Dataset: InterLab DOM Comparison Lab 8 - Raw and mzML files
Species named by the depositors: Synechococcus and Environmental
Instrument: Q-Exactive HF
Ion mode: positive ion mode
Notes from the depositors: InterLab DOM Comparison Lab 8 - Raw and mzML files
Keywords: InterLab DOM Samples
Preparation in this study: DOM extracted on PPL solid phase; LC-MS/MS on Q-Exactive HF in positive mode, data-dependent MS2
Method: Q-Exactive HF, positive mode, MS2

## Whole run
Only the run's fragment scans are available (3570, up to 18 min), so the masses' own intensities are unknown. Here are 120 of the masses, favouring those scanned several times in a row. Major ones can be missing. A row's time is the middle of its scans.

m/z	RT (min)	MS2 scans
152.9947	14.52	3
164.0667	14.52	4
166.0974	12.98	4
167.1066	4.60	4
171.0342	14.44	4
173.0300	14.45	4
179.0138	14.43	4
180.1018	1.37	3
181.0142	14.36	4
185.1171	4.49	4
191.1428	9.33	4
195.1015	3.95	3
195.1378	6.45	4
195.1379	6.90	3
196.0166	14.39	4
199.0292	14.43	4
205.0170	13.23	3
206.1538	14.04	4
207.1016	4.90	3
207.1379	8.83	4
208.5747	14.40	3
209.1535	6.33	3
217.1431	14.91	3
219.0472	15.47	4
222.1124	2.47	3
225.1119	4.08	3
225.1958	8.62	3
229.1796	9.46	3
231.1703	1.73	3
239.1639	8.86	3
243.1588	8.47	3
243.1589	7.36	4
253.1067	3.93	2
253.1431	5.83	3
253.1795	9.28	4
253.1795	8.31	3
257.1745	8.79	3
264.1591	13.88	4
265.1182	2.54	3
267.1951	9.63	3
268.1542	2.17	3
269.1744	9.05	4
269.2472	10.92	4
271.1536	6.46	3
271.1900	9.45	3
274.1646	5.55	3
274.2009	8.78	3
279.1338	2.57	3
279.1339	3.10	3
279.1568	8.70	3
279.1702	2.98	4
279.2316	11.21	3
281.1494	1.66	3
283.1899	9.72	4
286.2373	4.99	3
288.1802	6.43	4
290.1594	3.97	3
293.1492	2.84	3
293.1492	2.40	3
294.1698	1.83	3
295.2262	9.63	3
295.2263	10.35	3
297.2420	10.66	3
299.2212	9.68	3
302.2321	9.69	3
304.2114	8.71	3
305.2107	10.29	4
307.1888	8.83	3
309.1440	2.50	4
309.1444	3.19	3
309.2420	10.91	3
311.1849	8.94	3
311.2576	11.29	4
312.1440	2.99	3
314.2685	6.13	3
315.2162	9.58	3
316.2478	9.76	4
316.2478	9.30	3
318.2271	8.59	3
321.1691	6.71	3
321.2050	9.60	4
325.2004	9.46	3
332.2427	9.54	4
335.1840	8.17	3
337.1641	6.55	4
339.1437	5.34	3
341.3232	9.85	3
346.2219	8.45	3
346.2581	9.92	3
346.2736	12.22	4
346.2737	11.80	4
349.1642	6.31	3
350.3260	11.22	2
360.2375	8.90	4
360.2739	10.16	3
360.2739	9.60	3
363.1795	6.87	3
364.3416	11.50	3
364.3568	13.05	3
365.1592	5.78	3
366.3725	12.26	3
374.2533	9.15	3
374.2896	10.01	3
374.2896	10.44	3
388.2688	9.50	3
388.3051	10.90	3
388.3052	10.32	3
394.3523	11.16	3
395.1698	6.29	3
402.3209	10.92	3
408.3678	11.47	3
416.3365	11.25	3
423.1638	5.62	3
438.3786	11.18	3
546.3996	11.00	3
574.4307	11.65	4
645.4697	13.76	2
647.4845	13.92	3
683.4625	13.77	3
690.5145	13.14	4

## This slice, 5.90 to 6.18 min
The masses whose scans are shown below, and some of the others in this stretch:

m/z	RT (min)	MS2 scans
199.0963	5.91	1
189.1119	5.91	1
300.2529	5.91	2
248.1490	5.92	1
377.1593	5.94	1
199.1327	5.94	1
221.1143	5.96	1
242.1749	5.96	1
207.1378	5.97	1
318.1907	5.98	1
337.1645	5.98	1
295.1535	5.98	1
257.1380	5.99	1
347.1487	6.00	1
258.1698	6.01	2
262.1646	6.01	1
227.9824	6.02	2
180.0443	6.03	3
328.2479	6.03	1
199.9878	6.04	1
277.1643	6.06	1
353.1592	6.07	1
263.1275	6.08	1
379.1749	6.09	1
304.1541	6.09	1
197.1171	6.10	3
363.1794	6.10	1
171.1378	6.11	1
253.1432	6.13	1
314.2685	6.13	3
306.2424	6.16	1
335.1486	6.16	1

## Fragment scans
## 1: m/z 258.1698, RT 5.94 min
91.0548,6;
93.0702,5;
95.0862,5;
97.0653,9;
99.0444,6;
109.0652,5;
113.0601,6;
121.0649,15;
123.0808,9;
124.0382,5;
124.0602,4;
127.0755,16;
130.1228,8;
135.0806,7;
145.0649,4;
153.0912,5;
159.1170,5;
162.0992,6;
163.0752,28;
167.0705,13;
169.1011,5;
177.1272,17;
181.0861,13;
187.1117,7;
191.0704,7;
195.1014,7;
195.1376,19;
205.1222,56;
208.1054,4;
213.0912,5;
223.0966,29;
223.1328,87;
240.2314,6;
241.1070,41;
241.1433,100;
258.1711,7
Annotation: Composition C13H24NO4+; not identified further.
Annotated peaks:
- 91.0548 C7H7+
- 93.0702 C7H9+
- 95.0862 C7H11+
- 97.0653 C6H9O+
- 99.0444 C5H7O2+
- 109.0652 C7H9O+
- 113.0601 C6H9O2+
- 121.0649 C8H9O+
- 123.0808 C8H11O+
- 127.0755 C7H11O2+
- 135.0806 C9H11O+
- 145.0649 C10H9O+
- 153.0912 C9H13O2+
- 159.1170 C12H15+
- 163.0752 C10H11O2+
- 169.1011 C13H13+
- 177.1272 C12H17O+
- 181.0861 C10H13O3+
- 187.1117 C13H15O+
- 195.1014 C11H15O3+
- 195.1376 C12H19O2+
- 205.1222 C13H17O2+
- 223.1328 C13H19O3+
- 241.1433 C13H21O4+
- 258.1711 precursor

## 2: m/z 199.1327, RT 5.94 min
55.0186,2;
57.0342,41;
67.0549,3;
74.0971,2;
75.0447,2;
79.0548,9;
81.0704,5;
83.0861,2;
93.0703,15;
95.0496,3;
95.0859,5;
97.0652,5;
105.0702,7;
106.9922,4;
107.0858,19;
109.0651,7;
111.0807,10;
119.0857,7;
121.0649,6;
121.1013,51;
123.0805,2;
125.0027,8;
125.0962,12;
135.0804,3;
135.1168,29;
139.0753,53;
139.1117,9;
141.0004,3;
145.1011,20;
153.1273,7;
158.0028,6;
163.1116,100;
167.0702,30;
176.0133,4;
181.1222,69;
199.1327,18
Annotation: Composition C11H19O3+; not identified further.
Annotated peaks:
- 57.0342 C3H5O+
- 79.0548 C6H7+
- 81.0704 C6H9+
- 93.0703 C7H9+
- 95.0859 C7H11+
- 97.0652 C6H9O+
- 105.0702 C8H9+
- 107.0858 C8H11+
- 109.0651 C7H9O+
- 111.0807 C7H11O+
- 119.0857 C9H11+
- 121.0649 C8H9O+
- 121.1013 C9H13+
- 125.0962 C8H13O+
- 135.1168 C10H15+
- 139.0753 C8H11O2+
- 139.1117 C9H15O+
- 145.1011 C11H13+
- 153.1273 C10H17O+
- 163.1116 C11H15O+
- 181.1222 C11H17O2+
- 199.1327 precursor

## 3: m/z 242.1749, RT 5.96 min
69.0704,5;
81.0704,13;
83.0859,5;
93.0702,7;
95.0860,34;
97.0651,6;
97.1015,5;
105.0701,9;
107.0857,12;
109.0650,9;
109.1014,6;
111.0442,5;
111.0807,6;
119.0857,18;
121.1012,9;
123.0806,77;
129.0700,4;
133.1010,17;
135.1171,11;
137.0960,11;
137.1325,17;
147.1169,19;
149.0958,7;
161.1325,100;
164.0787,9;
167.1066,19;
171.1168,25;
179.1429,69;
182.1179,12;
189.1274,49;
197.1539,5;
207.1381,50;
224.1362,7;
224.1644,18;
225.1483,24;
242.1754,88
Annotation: Composition C13H24NO3+; not identified further.
Annotated peaks:
- 69.0704 C5H9+
- 81.0704 C6H9+
- 83.0859 C6H11+
- 93.0702 C7H9+
- 95.0860 C7H11+
- 97.0651 C6H9O+
- 97.1015 C7H13+
- 105.0701 C8H9+
- 107.0857 C8H11+
- 109.0650 C7H9O+
- 109.1014 C8H13+
- 111.0442 C6H7O2+
- 111.0807 C7H11O+
- 119.0857 C9H11+
- 121.1012 C9H13+
- 123.0806 C8H11O+
- 129.0700 C10H9+
- 133.1010 C10H13+
- 135.1171 C10H15+
- 137.0960 C9H13O+
- 137.1325 C10H17+
- 147.1169 C11H15+
- 149.0958 C10H13O+
- 161.1325 C12H17+
- 167.1066 C10H15O2+
- 171.1168 C13H15+
- 179.1429 C12H19O+
- 182.1179 C10H16NO2+
- 189.1274 C13H17O+
- 197.1539 C12H21O2+
- 207.1381 C13H19O2+
- 224.1644 C13H22NO2+
- 225.1483 C13H21O3+
- 242.1754 precursor

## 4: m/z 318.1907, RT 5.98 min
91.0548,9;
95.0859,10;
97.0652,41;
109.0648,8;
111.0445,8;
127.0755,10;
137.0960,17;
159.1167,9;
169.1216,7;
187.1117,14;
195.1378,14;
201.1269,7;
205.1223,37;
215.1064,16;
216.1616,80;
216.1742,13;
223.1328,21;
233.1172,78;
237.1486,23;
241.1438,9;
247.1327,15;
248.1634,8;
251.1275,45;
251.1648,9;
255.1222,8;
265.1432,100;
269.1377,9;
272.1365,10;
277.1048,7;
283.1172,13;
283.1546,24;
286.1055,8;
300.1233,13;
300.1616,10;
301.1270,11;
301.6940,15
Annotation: Ion C15H28NO6+, likely [M+NH4]+ of C15H24O6; structure open.
Annotated peaks:
- 91.0548 C7H7+
- 95.0859 C7H11+
- 97.0652 C6H9O+
- 109.0648 C7H9O+
- 111.0445 C6H7O2+
- 127.0755 C7H11O2+
- 137.0960 C9H13O+
- 159.1167 C12H15+
- 169.1216 C10H17O2+
- 187.1117 C13H15O+
- 195.1378 C12H19O2+
- 201.1269 C14H17O+
- 205.1223 C13H17O2+
- 215.1064 C14H15O2+
- 223.1328 C13H19O3+
- 233.1172 C14H17O3+
- 237.1486 C14H21O3+
- 241.1438 C13H21O4+
- 247.1327 C15H19O3+
- 251.1275 C14H19O4+
- 255.1222 C13H19O5+
- 265.1432 C15H21O4+
- 283.1546 C15H23O5+

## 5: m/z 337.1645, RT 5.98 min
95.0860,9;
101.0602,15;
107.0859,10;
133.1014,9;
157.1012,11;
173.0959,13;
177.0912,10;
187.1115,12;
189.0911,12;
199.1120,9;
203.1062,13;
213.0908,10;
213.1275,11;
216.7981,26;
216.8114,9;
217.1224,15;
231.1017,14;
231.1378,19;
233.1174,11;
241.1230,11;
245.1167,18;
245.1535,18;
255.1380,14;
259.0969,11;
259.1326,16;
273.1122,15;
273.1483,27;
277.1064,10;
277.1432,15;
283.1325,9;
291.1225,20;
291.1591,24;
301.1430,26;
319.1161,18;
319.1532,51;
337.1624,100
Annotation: Precursor loses 2 H2O to 301.1430, CH2O2 to 291.1591, C2H6O to 291.1225, CH2O2 + H2O to 273.1483. Small ions: 173.0959 C12H13O+, 157.1012 C12H13+, 133.1014 C10H13+, 107.0859 C8H11+, 101.0602 C5H9O2+, 95.0860 C7H11+. Formula: undetermined. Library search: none.

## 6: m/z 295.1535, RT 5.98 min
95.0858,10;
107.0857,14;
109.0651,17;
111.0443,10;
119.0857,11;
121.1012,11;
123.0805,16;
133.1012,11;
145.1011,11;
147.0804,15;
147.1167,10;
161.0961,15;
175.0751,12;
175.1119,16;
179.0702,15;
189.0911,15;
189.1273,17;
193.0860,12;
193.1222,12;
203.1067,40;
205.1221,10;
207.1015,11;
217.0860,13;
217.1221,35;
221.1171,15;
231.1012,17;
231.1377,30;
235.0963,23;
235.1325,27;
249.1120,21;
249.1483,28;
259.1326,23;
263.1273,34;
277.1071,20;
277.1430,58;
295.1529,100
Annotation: Ion C16H23O5+, likely [M+H]+ of C16H22O5; structure open.
Annotated peaks:
- 95.0858 C7H11+
- 107.0857 C8H11+
- 109.0651 C7H9O+
- 111.0443 C6H7O2+
- 119.0857 C9H11+
- 121.1012 C9H13+
- 123.0805 C8H11O+
- 133.1012 C10H13+
- 145.1011 C11H13+
- 147.0804 C10H11O+
- 147.1167 C11H15+
- 161.0961 C11H13O+
- 175.0751 C11H11O2+
- 175.1119 C12H15O+
- 179.0702 C10H11O3+
- 189.0911 C12H13O2+
- 189.1273 C13H17O+
- 193.0860 C11H13O3+
- 193.1222 C12H17O2+
- 203.1067 C13H15O2+
- 205.1221 C13H17O2+
- 207.1015 C12H15O3+
- 217.0860 C13H13O3+
- 217.1221 C14H17O2+
- 221.1171 C13H17O3+
- 231.1012 C14H15O3+
- 231.1377 C15H19O2+
- 235.0963 C13H15O4+
- 235.1325 C14H19O3+
- 249.1120 C14H17O4+
- 249.1483 C15H21O3+
- 259.1326 C16H19O3+
- 263.1273 C15H19O4+
- 277.1430 C16H21O4+
- 295.1529 precursor

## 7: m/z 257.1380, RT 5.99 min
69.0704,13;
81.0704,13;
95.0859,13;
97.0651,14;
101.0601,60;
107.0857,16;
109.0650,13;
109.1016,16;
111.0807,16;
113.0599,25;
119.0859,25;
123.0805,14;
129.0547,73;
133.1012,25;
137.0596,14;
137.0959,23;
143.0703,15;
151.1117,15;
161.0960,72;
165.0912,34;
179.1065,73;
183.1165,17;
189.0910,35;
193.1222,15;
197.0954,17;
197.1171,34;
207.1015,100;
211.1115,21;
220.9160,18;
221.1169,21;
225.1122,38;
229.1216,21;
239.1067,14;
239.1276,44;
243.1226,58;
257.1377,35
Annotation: Ion C13H21O5+, likely [M+H]+ of C13H20O5; structure open.
Annotated peaks:
- 69.0704 C5H9+
- 81.0704 C6H9+
- 95.0859 C7H11+
- 97.0651 C6H9O+
- 101.0601 C5H9O2+
- 107.0857 C8H11+
- 109.0650 C7H9O+
- 109.1016 C8H13+
- 111.0807 C7H11O+
- 113.0599 C6H9O2+
- 119.0859 C9H11+
- 123.0805 C8H11O+
- 129.0547 C6H9O3+
- 133.1012 C10H13+
- 137.0596 C8H9O2+
- 137.0959 C9H13O+
- 143.0703 C7H11O3+
- 151.1117 C10H15O+
- 161.0960 C11H13O+
- 165.0912 C10H13O2+
- 179.1065 C11H15O2+
- 189.0910 C12H13O2+
- 193.1222 C12H17O2+
- 197.1171 C11H17O3+
- 207.1015 C12H15O3+
- 221.1169 C13H17O3+
- 225.1122 C12H17O4+
- 239.1276 C13H19O4+
- 243.1226 C12H19O5+
- 257.1377 precursor

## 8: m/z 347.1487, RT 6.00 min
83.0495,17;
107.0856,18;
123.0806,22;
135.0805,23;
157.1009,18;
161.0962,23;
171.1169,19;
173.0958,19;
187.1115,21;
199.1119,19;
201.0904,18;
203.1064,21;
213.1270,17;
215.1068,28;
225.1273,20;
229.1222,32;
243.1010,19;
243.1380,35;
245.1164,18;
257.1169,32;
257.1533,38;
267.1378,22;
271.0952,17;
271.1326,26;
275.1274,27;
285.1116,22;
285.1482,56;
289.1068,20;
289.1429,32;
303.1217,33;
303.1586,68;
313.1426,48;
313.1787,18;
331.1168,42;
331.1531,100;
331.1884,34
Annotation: Composition C19H23O6+; not identified further.
Annotated peaks:
- 83.0495 C5H7O+
- 107.0856 C8H11+
- 123.0806 C8H11O+
- 135.0805 C9H11O+
- 157.1009 C12H13+
- 161.0962 C11H13O+
- 171.1169 C13H15+
- 173.0958 C12H13O+
- 187.1115 C13H15O+
- 199.1119 C14H15O+
- 201.0904 C13H13O2+
- 203.1064 C13H15O2+
- 213.1270 C15H17O+
- 215.1068 C14H15O2+
- 225.1273 C16H17O+
- 229.1222 C15H17O2+
- 243.1010 C15H15O3+
- 243.1380 C16H19O2+
- 257.1169 C16H17O3+
- 257.1533 C17H21O2+
- 267.1378 C18H19O2+
- 271.1326 C17H19O3+
- 275.1274 C16H19O4+
- 285.1116 C17H17O4+
- 285.1482 C18H21O3+
- 289.1068 C16H17O5+
- 289.1429 C17H21O4+
- 303.1586 C18H23O4+

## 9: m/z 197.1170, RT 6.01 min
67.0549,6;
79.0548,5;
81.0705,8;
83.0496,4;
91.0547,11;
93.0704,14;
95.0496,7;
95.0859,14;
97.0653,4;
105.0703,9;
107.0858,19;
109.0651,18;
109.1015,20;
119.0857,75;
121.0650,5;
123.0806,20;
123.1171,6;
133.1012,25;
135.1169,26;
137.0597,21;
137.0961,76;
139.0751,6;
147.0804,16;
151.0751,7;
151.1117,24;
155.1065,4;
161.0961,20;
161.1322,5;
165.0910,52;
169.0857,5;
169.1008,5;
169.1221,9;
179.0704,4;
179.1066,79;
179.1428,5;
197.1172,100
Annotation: Composition C11H17O3+; not identified further.
Annotated peaks:
- 67.0549 C5H7+
- 79.0548 C6H7+
- 81.0705 C6H9+
- 83.0496 C5H7O+
- 91.0547 C7H7+
- 93.0704 C7H9+
- 95.0496 C6H7O+
- 95.0859 C7H11+
- 97.0653 C6H9O+
- 105.0703 C8H9+
- 107.0858 C8H11+
- 109.0651 C7H9O+
- 109.1015 C8H13+
- 119.0857 C9H11+
- 121.0650 C8H9O+
- 123.0806 C8H11O+
- 123.1171 C9H15+
- 133.1012 C10H13+
- 135.1169 C10H15+
- 137.0597 C8H9O2+
- 137.0961 C9H13O+
- 139.0751 C8H11O2+
- 147.0804 C10H11O+
- 151.0751 C9H11O2+
- 151.1117 C10H15O+
- 155.1065 C9H15O2+
- 161.0961 C11H13O+
- 165.0910 C10H13O2+
- 169.0857 C9H13O3+
- 169.1221 C10H17O2+
- 179.1066 C11H15O2+
- 197.1172 precursor

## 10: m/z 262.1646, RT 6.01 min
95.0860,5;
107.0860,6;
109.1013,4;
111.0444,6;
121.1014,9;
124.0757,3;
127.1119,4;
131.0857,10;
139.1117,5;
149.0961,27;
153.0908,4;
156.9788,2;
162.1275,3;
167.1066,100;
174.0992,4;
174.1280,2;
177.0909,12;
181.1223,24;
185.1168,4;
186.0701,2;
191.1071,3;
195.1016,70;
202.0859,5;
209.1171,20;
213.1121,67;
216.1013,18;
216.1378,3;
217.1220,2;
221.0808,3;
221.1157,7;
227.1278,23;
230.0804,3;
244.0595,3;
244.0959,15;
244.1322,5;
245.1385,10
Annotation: Composition C12H24NO5+; not identified further.
Annotated peaks:
- 95.0860 C7H11+
- 107.0860 C8H11+
- 111.0444 C6H7O2+
- 121.1014 C9H13+
- 127.1119 C8H15O+
- 131.0857 C10H11+
- 139.1117 C9H15O+
- 149.0961 C10H13O+
- 153.0908 C9H13O2+
- 167.1066 C10H15O2+
- 177.0909 C11H13O2+
- 181.1223 C11H17O2+
- 195.1016 C11H15O3+
- 209.1171 C12H17O3+
- 213.1121 C11H17O4+
- 227.1278 C12H19O4+
- 245.1385 C12H21O5+

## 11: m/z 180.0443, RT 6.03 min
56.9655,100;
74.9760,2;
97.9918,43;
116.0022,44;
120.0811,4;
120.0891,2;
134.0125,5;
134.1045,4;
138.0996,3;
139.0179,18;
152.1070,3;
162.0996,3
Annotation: Likely calcium adduct ion: CaC6H10N3O+.

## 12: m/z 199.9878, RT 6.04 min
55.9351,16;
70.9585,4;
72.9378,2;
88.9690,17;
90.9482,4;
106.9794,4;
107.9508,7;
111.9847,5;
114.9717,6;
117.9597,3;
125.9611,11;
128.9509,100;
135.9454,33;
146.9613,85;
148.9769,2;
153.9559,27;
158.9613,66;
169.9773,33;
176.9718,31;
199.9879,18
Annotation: Likely inorganic or metal-containing ion.

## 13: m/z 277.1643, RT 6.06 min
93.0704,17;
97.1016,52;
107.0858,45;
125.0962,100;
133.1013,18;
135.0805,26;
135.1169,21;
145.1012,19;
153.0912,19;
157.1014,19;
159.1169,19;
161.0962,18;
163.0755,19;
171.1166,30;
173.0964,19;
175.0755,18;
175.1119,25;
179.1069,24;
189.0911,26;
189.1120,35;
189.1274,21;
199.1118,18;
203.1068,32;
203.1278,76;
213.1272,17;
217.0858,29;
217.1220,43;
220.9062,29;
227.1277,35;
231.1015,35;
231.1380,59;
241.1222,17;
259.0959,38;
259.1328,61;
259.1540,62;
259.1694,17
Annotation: Ion C13H25O6+, likely [M+H]+ of C13H24O6; structure open.
Annotated peaks:
- 93.0704 C7H9+
- 97.1016 C7H13+
- 107.0858 C8H11+
- 125.0962 C8H13O+
- 133.1013 C10H13+
- 135.0805 C9H11O+
- 135.1169 C10H15+
- 145.1012 C11H13+
- 157.1014 C12H13+
- 159.1169 C12H15+
- 161.0962 C11H13O+
- 163.0755 C10H11O2+
- 173.0964 C12H13O+
- 175.0755 C11H11O2+
- 175.1119 C12H15O+
- 179.1069 C11H15O2+
- 189.0911 C12H13O2+
- 189.1120 C9H17O4+
- 203.1278 C10H19O4+
- 227.1277 C12H19O4+
- 259.1540 C13H23O5+
Chance of each structure for C13H24O6 [M+H]+:
- 9-O-(2,3-dihydroxypropyl) 1-O-methyl nonanedioate, COC(=O)CCCCCCCC(=O)OCC(O)CO (in silico) (0.07)
- other (0.93)

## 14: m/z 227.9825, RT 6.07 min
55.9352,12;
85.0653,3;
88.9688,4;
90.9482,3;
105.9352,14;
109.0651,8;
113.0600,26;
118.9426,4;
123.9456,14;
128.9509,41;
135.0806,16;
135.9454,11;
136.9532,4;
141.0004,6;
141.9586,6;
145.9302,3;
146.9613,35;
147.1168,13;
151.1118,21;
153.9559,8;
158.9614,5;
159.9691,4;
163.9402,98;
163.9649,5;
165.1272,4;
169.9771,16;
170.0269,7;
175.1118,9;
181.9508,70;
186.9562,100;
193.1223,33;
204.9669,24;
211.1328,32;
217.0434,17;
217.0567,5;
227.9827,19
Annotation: Likely inorganic or metal-containing ion.

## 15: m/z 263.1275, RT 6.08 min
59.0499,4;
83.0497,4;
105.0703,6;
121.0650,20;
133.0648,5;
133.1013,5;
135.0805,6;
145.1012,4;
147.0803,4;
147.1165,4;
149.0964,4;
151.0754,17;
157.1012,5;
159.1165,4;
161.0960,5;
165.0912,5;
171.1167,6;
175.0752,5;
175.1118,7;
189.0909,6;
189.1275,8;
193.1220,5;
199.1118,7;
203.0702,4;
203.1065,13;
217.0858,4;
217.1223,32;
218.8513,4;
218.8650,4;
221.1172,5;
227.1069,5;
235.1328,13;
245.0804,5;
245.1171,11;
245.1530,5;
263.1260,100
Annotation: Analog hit: Terrecyclic Acid | C=C1C(=O)CC2C3CCC(C(=O)O)C12CC3(C)C | [M+H]+ | delta +13.9793 | +O -H2. (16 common, 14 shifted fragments) That gives C15H18O4 ([M+H]+). The scaffold is a hypothesis.
Annotated peaks:
- 105.0703 C8H9+
- 121.0650 C8H9O+
- 133.0648 C9H9O+
- 133.1013 C10H13+
- 135.0805 C9H11O+
- 145.1012 C11H13+
- 147.0803 C10H11O+
- 147.1165 C11H15+
- 149.0964 C10H13O+
- 151.0754 C9H11O2+
- 157.1012 C12H13+
- 159.1165 C12H15+
- 161.0960 C11H13O+
- 165.0912 C10H13O2+
- 171.1167 C13H15+
- 175.0752 C11H11O2+
- 175.1118 C12H15O+
- 189.0909 C12H13O2+
- 189.1275 C13H17O+
- 199.1118 C14H15O+
- 203.1065 C13H15O2+
- 217.1223 C14H17O2+
- 221.1172 C13H17O3+
- 227.1069 C15H15O2+
- 235.1328 C14H19O3+
- 245.1171 C15H17O3+
- 263.1260 precursor

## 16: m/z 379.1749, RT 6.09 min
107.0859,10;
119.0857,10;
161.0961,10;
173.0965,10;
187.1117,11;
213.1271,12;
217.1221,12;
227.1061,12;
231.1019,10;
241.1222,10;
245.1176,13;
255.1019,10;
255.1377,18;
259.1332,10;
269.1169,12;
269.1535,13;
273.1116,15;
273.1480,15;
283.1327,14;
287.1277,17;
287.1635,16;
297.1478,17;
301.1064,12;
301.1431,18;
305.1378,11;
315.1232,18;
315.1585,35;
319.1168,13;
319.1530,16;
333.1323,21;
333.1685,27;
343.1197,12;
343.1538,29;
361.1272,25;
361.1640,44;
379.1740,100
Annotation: Ion C20H27O7+, likely [M+H]+ of C20H26O7; structure open.
Annotated peaks:
- 107.0859 C8H11+
- 119.0857 C9H11+
- 161.0961 C11H13O+
- 173.0965 C12H13O+
- 187.1117 C13H15O+
- 213.1271 C15H17O+
- 217.1221 C14H17O2+
- 227.1061 C15H15O2+
- 231.1019 C14H15O3+
- 241.1222 C16H17O2+
- 245.1176 C15H17O3+
- 255.1377 C17H19O2+
- 259.1332 C16H19O3+
- 269.1169 C17H17O3+
- 269.1535 C18H21O2+
- 273.1116 C16H17O4+
- 273.1480 C17H21O3+
- 283.1327 C18H19O3+
- 287.1277 C17H19O4+
- 301.1431 C18H21O4+
- 305.1378 C17H21O5+
- 315.1232 C18H19O5+
- 315.1585 C19H23O4+
- 343.1538 C20H23O5+
- 361.1640 C20H25O6+
- 379.1740 precursor

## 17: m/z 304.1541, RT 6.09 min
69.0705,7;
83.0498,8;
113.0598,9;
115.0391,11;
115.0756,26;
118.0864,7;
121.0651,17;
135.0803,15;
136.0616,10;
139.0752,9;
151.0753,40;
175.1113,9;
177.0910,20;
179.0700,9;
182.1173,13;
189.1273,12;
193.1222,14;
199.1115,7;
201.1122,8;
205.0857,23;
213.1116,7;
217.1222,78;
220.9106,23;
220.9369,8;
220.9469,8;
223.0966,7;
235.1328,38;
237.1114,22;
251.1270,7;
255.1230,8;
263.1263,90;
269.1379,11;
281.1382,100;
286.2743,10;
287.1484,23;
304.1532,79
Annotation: Best ion formula, uncertain: C17H22NO4+. A better scan would help confirm this.
Annotated peaks:
- 69.0705 C5H9+
- 83.0498 C5H7O+
- 113.0598 C6H9O2+
- 115.0391 C5H7O3+
- 115.0756 C6H11O2+
- 118.0864 C5H12NO2+
- 121.0651 C8H9O+
- 135.0803 C9H11O+
- 139.0752 C8H11O2+
- 151.0753 C9H11O2+
- 175.1113 C12H15O+
- 177.0910 C11H13O2+
- 179.0700 C10H11O3+
- 182.1173 C10H16NO2+
- 189.1273 C13H17O+
- 193.1222 C12H17O2+
- 199.1115 C14H15O+
- 201.1122 C10H17O4+
- 205.0857 C12H13O3+
- 213.1116 C11H17O4+
- 217.1222 C14H17O2+
- 223.0966 C12H15O4+
- 235.1328 C14H19O3+
- 304.1532 precursor

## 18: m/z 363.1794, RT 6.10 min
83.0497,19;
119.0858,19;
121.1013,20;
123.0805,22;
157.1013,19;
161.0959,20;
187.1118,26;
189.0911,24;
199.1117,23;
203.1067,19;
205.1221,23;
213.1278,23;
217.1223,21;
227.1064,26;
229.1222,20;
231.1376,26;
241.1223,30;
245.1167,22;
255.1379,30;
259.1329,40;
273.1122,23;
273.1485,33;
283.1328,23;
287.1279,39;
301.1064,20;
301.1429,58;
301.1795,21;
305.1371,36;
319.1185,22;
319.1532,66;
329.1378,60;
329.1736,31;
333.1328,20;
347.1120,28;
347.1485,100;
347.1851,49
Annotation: Composition C20H27O6+; not identified further.
Annotated peaks:
- 83.0497 C5H7O+
- 119.0858 C9H11+
- 121.1013 C9H13+
- 123.0805 C8H11O+
- 157.1013 C12H13+
- 161.0959 C11H13O+
- 187.1118 C13H15O+
- 189.0911 C12H13O2+
- 199.1117 C14H15O+
- 203.1067 C13H15O2+
- 205.1221 C13H17O2+
- 213.1278 C15H17O+
- 217.1223 C14H17O2+
- 227.1064 C15H15O2+
- 229.1222 C15H17O2+
- 231.1376 C15H19O2+
- 241.1223 C16H17O2+
- 245.1167 C15H17O3+
- 255.1379 C17H19O2+
- 259.1329 C16H19O3+
- 273.1122 C16H17O4+
- 273.1485 C17H21O3+
- 283.1328 C18H19O3+
- 287.1279 C17H19O4+
- 301.1429 C18H21O4+
- 301.1795 C19H25O3+
- 319.1185 C17H19O6+
- 329.1378 C19H21O5+
- 333.1328 C18H21O6+
- 347.1485 C19H23O6+

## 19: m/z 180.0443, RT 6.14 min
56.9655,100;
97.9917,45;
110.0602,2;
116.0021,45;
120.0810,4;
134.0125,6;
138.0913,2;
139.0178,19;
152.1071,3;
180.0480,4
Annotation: Likely calcium adduct ion: CaC6H10N3O+.

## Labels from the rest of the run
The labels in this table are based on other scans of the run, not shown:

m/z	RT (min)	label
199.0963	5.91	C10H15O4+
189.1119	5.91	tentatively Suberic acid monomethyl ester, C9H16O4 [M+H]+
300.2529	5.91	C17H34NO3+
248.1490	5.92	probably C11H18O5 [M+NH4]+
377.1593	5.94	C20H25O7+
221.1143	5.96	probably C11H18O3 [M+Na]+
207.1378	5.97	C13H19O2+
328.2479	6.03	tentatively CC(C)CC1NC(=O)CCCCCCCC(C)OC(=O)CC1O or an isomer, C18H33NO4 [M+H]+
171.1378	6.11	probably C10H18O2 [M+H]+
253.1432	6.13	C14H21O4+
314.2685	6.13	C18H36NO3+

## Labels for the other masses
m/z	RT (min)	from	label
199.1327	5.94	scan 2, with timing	probably [M+H]+ of the molecule that gives 221.1143 (C11H18O3)
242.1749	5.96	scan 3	C13H24NO3+
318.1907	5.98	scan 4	probably C15H24O6 [M+NH4]+
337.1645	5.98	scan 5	not assigned
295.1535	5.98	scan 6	probably C16H22O5 [M+H]+
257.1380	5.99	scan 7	probably C13H20O5 [M+H]+
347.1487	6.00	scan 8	C19H23O6+
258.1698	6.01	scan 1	C13H24NO4+
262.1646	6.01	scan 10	C12H24NO5+
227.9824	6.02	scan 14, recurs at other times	probably an inorganic or metal-containing ion (perhaps background, or a peak's tail)
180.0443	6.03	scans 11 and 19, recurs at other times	probably a calcium adduct ion (perhaps background, or a peak's tail)
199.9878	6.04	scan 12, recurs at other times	probably an inorganic or metal-containing ion (perhaps background, or a peak's tail)
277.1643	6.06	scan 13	probably C13H24O6 [M+H]+
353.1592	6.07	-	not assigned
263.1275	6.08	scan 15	probably C15H18O4 [M+H]+
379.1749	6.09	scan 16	probably C20H26O7 [M+H]+
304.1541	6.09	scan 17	tentatively C17H22NO4+
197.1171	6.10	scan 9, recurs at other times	C11H17O3+ (perhaps background, or a peak's tail)
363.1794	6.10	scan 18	C20H27O6+
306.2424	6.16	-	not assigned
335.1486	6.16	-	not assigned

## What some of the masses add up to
- At 5.96 min, 2 masses probably come from one molecule, C11H18O3: 221.1143 [M+Na]+ and 199.1327 [M+H]+.